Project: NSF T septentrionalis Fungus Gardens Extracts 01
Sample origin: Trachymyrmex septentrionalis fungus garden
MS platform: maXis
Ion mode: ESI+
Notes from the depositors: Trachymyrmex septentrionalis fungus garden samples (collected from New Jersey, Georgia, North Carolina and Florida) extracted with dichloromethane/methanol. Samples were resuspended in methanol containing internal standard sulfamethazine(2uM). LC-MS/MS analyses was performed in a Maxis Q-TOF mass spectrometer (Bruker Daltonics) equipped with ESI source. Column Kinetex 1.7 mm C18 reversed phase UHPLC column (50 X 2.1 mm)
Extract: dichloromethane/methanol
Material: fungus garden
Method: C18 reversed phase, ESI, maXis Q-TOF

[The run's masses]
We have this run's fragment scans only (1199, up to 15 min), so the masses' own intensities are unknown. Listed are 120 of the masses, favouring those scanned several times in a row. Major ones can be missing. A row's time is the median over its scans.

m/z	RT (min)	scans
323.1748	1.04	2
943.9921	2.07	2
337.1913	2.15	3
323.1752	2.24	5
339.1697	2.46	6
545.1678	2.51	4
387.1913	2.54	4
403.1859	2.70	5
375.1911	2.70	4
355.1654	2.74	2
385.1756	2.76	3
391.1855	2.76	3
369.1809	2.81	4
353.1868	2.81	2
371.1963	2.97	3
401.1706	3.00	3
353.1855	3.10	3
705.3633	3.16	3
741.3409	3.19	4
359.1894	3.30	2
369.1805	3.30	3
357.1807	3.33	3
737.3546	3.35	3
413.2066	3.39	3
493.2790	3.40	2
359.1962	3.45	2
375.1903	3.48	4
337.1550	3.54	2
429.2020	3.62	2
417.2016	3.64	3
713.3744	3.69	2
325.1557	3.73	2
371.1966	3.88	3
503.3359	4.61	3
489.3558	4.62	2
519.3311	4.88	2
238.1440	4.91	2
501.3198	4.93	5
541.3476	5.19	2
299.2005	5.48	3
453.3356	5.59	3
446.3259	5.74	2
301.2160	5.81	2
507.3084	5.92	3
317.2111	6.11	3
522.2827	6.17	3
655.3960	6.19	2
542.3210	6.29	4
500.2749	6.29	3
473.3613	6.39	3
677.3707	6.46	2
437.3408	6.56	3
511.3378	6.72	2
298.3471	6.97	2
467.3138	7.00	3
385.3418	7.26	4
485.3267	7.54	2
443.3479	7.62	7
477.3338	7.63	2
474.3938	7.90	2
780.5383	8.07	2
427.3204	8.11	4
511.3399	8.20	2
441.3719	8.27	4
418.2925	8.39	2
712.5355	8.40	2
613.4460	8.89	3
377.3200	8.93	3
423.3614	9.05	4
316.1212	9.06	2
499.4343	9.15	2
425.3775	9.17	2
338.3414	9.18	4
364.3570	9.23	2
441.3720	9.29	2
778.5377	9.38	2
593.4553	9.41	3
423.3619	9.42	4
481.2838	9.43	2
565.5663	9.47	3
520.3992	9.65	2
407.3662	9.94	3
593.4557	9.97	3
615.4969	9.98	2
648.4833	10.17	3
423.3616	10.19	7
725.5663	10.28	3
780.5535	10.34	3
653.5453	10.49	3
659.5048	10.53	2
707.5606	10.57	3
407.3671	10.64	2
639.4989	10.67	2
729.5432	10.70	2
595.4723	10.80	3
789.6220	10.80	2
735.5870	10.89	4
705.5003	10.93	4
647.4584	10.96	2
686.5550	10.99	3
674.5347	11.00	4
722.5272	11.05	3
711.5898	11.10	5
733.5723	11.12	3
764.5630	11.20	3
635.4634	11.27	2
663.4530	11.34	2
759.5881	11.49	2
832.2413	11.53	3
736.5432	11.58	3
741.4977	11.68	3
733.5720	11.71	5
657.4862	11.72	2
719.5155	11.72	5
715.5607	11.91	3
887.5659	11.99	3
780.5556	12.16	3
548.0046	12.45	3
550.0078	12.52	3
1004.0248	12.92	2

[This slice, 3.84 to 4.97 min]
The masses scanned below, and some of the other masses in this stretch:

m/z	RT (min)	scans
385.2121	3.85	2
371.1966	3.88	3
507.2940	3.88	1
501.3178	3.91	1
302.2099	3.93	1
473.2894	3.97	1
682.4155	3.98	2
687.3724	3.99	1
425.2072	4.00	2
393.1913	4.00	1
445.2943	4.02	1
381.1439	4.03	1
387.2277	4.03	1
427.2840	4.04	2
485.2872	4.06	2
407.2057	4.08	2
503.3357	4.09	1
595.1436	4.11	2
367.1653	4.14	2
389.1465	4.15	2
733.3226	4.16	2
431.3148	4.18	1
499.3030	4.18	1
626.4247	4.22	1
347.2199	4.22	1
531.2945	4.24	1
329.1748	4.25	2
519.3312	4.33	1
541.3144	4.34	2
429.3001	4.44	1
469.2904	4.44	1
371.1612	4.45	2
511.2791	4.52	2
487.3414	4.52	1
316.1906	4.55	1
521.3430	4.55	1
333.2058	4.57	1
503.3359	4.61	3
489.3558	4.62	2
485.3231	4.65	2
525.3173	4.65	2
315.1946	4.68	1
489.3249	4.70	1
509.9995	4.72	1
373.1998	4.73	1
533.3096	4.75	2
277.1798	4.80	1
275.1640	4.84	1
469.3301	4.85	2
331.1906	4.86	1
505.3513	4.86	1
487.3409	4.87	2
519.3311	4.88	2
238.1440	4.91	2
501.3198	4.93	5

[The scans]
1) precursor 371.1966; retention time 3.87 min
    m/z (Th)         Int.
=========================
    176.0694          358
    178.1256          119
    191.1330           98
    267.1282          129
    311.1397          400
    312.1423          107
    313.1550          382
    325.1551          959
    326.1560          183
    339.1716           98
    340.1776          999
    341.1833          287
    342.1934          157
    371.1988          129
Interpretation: Likely formula C21H26N2O4 ([M+H]+, ion C21H27N2O4+). (p = 0.95). Class: Gelsemium alkaloids.
Possible structures for C21H26N2O4 [M+H]+ (probability): 0.17 Humantenirine, CC=C1CNC2CC3(C(=O)N(OC)c4cc(OC)ccc43)C3CC1C2CO3; 0.03 CC=C1CN(C)C2CC3(C(=O)N(OC)c4cc(O)ccc43)C3CC1C2CO3; 0.80 none of these
Assigned peaks: 311.1397 C18H19N2O3+ (loss of C3H8O); 313.1550 C18H21N2O3+ (loss of C3H6O); 325.1551 C19H21N2O3+ (loss of C2H6O); 339.1716 C20H23N2O3+ (loss of CH4O); 340.1776 C20H24N2O3+•; 342.1934 C20H26N2O3+•; 371.1988 C21H27N2O4+ (precursor)

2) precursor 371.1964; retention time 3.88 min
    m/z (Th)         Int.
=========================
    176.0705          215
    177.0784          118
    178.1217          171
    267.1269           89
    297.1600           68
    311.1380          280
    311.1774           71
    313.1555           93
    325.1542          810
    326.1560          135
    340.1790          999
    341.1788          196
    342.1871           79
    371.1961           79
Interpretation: Likely formula C21H26N2O4 ([M+H]+, ion C21H27N2O4+). (p = 0.98). Class: Gelsemium alkaloids.
Possible structures for C21H26N2O4 [M+H]+ (probability): 0.17 Humantenirine, CC=C1CNC2CC3(C(=O)N(OC)c4cc(OC)ccc43)C3CC1C2CO3; 0.03 CC=C1CN(C)C2CC3(C(=O)N(OC)c4cc(O)ccc43)C3CC1C2CO3; 0.80 none of these
Assigned peaks: 176.0705 C10H10NO2+; 177.0784 C10H11NO2+•; 178.1217 C11H16NO+; 297.1600 C18H21N2O2+ (loss of C3H6O2); 311.1380 C18H19N2O3+ (loss of C3H8O); 313.1555 C18H21N2O3+ (loss of C3H6O); 325.1542 C19H21N2O3+ (loss of C2H6O); 340.1790 C20H24N2O3+•; 371.1961 C21H27N2O4+ (precursor)

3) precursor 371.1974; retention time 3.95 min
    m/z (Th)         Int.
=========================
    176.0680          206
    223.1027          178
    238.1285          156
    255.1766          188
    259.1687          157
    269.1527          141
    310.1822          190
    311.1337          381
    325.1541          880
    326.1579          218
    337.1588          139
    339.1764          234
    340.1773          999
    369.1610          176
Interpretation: Composition C21H27N2O4+; not identified further. This scan alone may not settle the call.

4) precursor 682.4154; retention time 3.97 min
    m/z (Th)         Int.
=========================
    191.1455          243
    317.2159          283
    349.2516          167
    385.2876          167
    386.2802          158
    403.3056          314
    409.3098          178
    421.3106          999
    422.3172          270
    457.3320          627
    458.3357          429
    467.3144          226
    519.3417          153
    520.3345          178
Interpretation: Tentative composition C36H60NO11+. This scan alone may not settle the call.

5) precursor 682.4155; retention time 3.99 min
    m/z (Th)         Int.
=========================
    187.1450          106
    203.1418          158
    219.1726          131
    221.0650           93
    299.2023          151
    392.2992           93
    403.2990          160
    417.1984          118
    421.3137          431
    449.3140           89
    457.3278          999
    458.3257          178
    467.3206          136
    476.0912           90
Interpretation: Likely formula C36H56O11 ([M+NH4]+, ion C36H60NO11+).

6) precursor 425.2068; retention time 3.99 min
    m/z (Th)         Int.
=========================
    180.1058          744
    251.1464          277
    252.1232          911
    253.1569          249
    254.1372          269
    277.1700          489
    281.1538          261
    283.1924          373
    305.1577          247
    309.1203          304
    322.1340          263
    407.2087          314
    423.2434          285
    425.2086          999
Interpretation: Tentative composition C24H29N2O5+.

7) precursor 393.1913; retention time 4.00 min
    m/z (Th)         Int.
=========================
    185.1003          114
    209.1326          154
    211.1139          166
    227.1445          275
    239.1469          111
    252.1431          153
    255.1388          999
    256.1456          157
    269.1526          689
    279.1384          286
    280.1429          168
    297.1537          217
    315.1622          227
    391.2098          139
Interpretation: Tentative composition C21H29O7+. (p = 0.72).
Assigned peaks: 209.1326 C16H17+; 255.1388 C17H19O2+; 256.1456 C17H20O2+•; 269.1526 C18H21O2+; 279.1384 C19H19O2+

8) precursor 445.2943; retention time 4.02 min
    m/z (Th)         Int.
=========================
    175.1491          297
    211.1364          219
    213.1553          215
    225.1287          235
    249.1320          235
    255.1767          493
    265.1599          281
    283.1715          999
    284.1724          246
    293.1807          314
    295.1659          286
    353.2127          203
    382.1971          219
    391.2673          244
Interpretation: Composition C27H41O5+; not identified further. This scan alone may not settle the call. Much of the strong signal is not assigned to this ion.

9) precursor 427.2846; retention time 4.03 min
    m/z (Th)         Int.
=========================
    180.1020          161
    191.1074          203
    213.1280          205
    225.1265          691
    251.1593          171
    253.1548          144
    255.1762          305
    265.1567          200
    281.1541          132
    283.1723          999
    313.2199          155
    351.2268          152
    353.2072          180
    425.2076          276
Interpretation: Tentative composition C27H39O4+. Much of the strong signal is not assigned to this ion.

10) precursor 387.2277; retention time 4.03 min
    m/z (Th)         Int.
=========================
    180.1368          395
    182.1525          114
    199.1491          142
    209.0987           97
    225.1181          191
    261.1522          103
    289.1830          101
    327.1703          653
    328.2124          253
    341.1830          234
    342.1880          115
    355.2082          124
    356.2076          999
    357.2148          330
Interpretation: Likely formula C22H30N2O4 ([M+H]+, ion C22H31N2O4+).

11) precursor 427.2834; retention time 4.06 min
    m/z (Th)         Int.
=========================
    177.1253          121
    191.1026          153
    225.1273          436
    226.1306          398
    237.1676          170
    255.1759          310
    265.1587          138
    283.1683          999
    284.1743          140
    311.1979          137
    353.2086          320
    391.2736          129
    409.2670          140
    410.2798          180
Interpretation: Composition C27H39O4+; not identified further.

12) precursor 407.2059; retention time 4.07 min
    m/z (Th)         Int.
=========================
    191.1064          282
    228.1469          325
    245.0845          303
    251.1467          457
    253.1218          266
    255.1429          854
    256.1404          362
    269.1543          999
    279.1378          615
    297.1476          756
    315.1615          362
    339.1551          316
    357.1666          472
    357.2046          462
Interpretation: Likely formula C22H30O7 ([M+H]+, ion C22H31O7+).

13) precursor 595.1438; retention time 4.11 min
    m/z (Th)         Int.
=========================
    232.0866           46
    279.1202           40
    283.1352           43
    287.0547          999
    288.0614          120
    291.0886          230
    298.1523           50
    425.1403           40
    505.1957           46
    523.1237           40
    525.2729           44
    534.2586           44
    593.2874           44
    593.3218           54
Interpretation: Tentatively O=C(C=Cc1ccc(O)cc1)OCC1OC(Oc2ccc3c(=O)cc(-c4ccc(O)c(O)c4)oc3c2O)C(O)C(O)C1O or a related isomer (C30H26O13, [M+H]+). (p = 0.57). Class: Flavonoids.
Assigned peaks: 287.0547 C15H11O6+; 288.0614 C15H12O6+•; 523.1237 C27H23O11+ (loss of C3H4O2)

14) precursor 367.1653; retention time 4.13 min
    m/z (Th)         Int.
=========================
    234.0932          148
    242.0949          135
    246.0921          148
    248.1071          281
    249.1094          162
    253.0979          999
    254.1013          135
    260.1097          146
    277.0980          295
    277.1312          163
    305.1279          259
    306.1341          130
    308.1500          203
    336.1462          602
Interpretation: Likely formula C21H22N2O4 ([M+H]+, ion C21H23N2O4+). (p = 0.92).
Assigned peaks: 246.0921 C17H12NO+; 248.1071 C17H14NO+; 253.0979 C15H13N2O2+; 277.0980 C17H13N2O2+ (loss of C4H10O2); 277.1312 C15H19NO4+•; 305.1279 C19H17N2O2+ (loss of C2H6O2); 336.1462 C20H20N2O3+•

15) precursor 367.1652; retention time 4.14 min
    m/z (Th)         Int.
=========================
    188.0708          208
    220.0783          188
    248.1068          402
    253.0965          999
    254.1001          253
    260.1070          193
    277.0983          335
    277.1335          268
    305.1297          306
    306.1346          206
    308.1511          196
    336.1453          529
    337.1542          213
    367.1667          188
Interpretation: Likely formula C21H22N2O4 ([M+H]+, ion C21H23N2O4+). (p = 0.93).
Assigned peaks: 188.0708 C11H10NO2+; 248.1068 C17H14NO+; 253.0965 C15H13N2O2+; 260.1070 C18H14NO+; 277.1335 C18H17N2O+ (loss of C3H6O3); 306.1346 C19H18N2O2+•; 308.1511 C19H20N2O2+•; 336.1453 C20H20N2O3+•; 337.1542 C20H21N2O3+ (loss of CH2O); 367.1667 C21H23N2O4+ (precursor)

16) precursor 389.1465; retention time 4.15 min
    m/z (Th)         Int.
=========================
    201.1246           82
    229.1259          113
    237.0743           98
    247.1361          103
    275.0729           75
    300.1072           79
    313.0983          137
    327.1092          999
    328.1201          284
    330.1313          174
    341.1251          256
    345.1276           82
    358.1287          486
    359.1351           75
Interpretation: Appears at about the same time as scan 14, and together they fit one molecule, C21H22N2O4, as [M+H]+ there and [M+Na]+ here. That would make the ion C21H22N2NaO4+.
Assigned peaks: 247.1361 C18H17N+•; 327.1092 C19H16N2NaO2+ (loss of C2H6O2); 341.1251 C20H18N2NaO2+ (loss of CH4O2); 358.1287 C20H19N2NaO3+•; 359.1351 C20H20N2NaO3+ (loss of CH2O)

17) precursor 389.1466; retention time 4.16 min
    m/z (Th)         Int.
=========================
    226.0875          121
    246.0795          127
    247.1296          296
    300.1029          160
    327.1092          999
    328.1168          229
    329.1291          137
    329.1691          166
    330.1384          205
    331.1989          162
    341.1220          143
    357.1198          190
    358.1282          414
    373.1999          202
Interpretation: Elutes with scan 14, and together they fit one molecule, C21H22N2O4, as [M+H]+ there and [M+Na]+ here. So this ion is probably C21H22N2NaO4+.
Assigned peaks: 246.0795 C16H10N2O+•; 300.1029 C20H14NO2+; 327.1092 C19H16N2NaO2+ (loss of C2H6O2); 328.1168 C19H17N2NaO2+•; 329.1291 C21H17N2O2+; 357.1198 C20H18N2NaO3+ (loss of CH4O); 358.1282 C20H19N2NaO3+•

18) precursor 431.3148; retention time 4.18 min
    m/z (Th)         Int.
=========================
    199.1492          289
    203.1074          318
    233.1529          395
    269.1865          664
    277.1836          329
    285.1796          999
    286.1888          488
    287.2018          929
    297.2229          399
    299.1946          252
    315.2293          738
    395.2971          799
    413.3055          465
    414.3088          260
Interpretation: Composition C27H43O4+; not identified further. Much of the strong signal is not assigned to this ion.

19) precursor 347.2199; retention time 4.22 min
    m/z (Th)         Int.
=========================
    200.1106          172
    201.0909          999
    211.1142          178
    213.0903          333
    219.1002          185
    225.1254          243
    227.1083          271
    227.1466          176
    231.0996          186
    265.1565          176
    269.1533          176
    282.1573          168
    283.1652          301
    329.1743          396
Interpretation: Tentative composition C21H31O4+. This spectrum alone may not be enough to confirm it. Much of the strong signal is not assigned to this ion.

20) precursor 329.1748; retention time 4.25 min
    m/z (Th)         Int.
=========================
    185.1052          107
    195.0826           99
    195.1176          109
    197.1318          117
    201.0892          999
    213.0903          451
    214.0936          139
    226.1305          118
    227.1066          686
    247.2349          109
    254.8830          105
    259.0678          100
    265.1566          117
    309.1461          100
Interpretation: Likely formula C20H24O4 ([M+H]+, ion C20H25O4+).

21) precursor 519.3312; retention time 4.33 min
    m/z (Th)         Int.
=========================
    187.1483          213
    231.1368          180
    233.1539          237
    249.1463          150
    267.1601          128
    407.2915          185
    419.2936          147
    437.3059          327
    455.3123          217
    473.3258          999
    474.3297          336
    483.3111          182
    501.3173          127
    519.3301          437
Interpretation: Likely formula C30H46O7 ([M+H]+, ion C30H47O7+). (p = 0.97).
Assigned peaks: 187.1483 C14H19+; 231.1368 C15H19O2+; 233.1539 C15H21O2+; 267.1601 C15H23O4+; 419.2936 C29H39O2+; 437.3059 C29H41O3+; 473.3258 C29H45O5+ (loss of CH2O2); 483.3111 C30H43O5+ (loss of 2 H2O); 519.3301 C30H47O7+ (precursor)

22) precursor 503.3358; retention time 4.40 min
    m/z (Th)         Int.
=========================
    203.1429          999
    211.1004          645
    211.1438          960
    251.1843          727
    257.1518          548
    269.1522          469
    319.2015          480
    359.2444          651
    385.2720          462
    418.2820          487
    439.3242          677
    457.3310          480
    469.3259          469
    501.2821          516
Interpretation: Tentative composition C30H47O6+. This scan alone may not settle the call.

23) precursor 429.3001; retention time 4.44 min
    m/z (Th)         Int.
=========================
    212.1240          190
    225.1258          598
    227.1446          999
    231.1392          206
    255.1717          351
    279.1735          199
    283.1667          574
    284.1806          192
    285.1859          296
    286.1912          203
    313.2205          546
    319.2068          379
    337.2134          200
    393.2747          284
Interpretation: Tentative composition C27H41O4+.

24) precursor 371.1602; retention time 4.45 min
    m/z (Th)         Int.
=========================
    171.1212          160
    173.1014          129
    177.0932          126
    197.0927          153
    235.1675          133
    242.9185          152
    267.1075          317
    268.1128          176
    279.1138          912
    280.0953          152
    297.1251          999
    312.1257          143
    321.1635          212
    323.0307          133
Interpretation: Tentative composition C20H23N2O5+.

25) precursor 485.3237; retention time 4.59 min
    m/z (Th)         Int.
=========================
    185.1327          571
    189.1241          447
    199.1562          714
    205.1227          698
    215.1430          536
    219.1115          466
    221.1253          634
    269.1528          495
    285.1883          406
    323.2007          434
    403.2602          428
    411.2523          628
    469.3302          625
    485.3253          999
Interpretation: Tentative composition C30H45O5+. This scan alone may not settle the call. Much of the strong signal is not assigned to this ion.

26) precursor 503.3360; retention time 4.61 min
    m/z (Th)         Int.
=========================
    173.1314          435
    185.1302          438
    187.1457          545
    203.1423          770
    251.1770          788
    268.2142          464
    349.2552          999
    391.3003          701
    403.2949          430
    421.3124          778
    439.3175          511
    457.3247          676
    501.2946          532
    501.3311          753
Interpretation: Composition C30H47O6+; not identified further.

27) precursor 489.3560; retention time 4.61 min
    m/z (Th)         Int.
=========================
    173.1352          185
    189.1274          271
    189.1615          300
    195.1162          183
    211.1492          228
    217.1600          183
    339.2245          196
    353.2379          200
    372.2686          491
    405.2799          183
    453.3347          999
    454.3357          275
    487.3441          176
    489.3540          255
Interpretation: Composition C30H49O5+; not identified further.

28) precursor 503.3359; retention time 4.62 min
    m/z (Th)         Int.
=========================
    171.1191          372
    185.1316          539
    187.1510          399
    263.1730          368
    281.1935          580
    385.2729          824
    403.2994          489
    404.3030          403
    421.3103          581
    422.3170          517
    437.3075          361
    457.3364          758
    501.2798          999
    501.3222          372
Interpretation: Composition C30H47O6+; not identified further.

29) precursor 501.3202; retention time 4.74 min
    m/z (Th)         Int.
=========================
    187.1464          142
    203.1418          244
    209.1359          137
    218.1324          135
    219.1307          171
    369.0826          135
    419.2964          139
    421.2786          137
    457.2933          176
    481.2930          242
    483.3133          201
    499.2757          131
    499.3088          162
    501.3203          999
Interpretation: Composition C30H45O6+; not identified further.

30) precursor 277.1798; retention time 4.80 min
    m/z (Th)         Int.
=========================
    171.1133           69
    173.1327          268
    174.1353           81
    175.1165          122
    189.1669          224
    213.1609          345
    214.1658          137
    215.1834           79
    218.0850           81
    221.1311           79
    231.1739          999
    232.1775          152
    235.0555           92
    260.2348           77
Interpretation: Composition C17H25O3+; not identified further. (p = 0.96).
Assigned peaks: 173.1327 C13H17+; 231.1739 C16H23O+ (loss of CH2O2)

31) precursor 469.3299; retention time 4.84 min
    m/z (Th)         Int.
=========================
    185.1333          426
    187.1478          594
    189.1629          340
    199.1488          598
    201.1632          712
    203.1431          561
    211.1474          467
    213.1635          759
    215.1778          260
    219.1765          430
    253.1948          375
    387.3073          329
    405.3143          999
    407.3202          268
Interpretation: Composition C30H45O4+; not identified further. (p = 1.00).
Assigned peaks: 185.1333 C14H17+; 187.1478 C14H19+; 189.1629 C14H21+; 199.1488 C15H19+; 201.1632 C15H21+; 203.1431 C14H19O+; 211.1474 C16H19+; 213.1635 C16H21+; 253.1948 C19H25+; 405.3143 C29H41O+ (loss of CH2O2 + H2O)

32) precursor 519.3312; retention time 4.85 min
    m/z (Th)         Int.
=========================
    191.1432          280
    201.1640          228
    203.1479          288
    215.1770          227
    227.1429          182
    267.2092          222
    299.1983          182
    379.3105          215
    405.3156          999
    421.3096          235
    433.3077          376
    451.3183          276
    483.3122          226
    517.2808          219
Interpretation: Tentative composition C30H47O7+.

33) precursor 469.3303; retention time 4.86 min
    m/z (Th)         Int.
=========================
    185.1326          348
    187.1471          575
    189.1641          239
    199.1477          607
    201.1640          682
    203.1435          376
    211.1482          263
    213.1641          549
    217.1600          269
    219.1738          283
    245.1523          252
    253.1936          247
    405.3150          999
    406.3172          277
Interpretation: Composition C30H45O4+; not identified further. (p = 1.00).
Assigned peaks: 185.1326 C14H17+; 187.1471 C14H19+; 189.1641 C14H21+; 199.1477 C15H19+; 201.1640 C15H21+; 203.1435 C14H19O+; 211.1482 C16H19+; 213.1641 C16H21+; 219.1738 C15H23O+; 245.1523 C16H21O2+; 253.1936 C19H25+; 405.3150 C29H41O+ (loss of CH2O2 + H2O)

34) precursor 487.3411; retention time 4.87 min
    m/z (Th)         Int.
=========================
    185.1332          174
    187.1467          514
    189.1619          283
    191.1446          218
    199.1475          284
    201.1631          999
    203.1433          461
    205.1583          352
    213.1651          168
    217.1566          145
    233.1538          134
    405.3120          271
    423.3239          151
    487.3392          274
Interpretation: Composition C30H47O5+; not identified further. (p = 0.99). Class: Prenol lipids.
Assigned peaks: 185.1332 C14H17+; 199.1475 C15H19+; 201.1631 C15H21+; 203.1433 C14H19O+; 205.1583 C14H21O+; 233.1538 C15H21O2+; 423.3239 C29H43O2+ (loss of CH2O2 + H2O); 487.3392 C30H47O5+ (precursor)

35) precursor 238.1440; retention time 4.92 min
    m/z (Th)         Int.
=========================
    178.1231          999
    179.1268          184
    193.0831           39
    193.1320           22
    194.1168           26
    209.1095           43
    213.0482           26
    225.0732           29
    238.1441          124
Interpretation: Likely formula C13H19NO3 ([M+H]+, ion C13H20NO3+). This scan alone may not settle the call. (p = 0.83).
Assigned peaks: 178.1231 C11H16NO+ (loss of C2H4O2); 238.1441 C13H20NO3+ (precursor)

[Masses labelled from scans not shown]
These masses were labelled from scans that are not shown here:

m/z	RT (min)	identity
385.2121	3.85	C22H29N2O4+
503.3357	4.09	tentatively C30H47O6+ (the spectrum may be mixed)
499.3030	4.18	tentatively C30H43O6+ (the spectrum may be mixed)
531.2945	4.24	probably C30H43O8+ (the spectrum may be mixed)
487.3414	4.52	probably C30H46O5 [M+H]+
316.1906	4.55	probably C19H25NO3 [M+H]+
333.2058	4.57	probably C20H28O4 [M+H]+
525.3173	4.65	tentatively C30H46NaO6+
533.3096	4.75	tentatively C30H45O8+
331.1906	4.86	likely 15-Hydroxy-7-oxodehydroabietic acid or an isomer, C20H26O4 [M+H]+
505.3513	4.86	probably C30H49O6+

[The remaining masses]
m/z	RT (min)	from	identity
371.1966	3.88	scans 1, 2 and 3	probably C21H26N2O4 [M+H]+
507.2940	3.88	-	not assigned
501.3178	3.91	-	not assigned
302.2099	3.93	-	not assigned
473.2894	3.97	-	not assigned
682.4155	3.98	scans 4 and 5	probably C36H56O11 [M+NH4]+
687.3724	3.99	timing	probably [M+Na]+ of the molecule that gives 682.4155 (C36H56O11)
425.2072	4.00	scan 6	tentatively C24H29N2O5+
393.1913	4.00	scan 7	tentatively C21H29O7+
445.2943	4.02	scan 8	probably C27H41O5+ (the spectrum may be mixed)
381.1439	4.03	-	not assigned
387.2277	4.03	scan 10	probably C22H30N2O4 [M+H]+
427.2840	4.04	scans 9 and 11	tentatively C27H39O4+ (the spectrum may be mixed)
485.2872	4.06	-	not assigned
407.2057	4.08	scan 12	probably C22H30O7 [M+H]+
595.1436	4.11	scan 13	tentatively O=C(C=Cc1ccc(O)cc1)OCC1OC(Oc2ccc3c(=O)cc(-c4ccc(O)c(O)c4)oc3c2O)C(O)C(O)C1O or an isomer, C30H26O13 [M+H]+
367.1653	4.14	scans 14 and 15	probably C21H22N2O4 [M+H]+
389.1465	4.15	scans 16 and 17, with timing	probably [M+Na]+ of the molecule that gives 367.1653 (C21H22N2O4)
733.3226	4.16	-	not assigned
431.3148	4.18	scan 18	probably C27H43O4+ (the spectrum may be mixed)
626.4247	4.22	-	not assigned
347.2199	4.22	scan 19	tentatively C21H31O4+ (the spectrum may be mixed)
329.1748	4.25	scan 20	probably C20H24O4 [M+H]+
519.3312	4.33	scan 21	probably C30H46O7 [M+H]+
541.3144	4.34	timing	probably [M+Na]+ of the molecule that gives 519.3312 (C30H46O7)
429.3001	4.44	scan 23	tentatively C27H41O4+
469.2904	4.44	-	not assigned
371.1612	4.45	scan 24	tentatively C20H23N2O5+
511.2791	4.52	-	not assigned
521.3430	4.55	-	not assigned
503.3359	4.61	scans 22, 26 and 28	tentatively C30H47O6+
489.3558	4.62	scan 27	probably C30H49O5+
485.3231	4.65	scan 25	tentatively C30H45O5+ (the spectrum may be mixed)
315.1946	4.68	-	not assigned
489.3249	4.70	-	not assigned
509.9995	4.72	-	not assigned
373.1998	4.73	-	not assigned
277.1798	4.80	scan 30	C17H25O3+
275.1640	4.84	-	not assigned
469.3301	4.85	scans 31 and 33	C30H45O4+
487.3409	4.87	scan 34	C30H47O5+
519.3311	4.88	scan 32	tentatively C30H47O7+
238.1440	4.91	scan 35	probably C13H19NO3 [M+H]+
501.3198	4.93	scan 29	probably C30H45O6+

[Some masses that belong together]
- At 3.98 min, 2 masses probably come from one molecule, C36H56O11: 682.4155 [M+NH4]+ and 687.3724 [M+Na]+.
- At 4.14 min, 2 masses probably come from one molecule, C21H22N2O4: 367.1653 [M+H]+ and 389.1465 [M+Na]+.
- At 4.33 min, 2 masses probably come from one molecule, C30H46O7: 519.3312 [M+H]+ and 541.3144 [M+Na]+.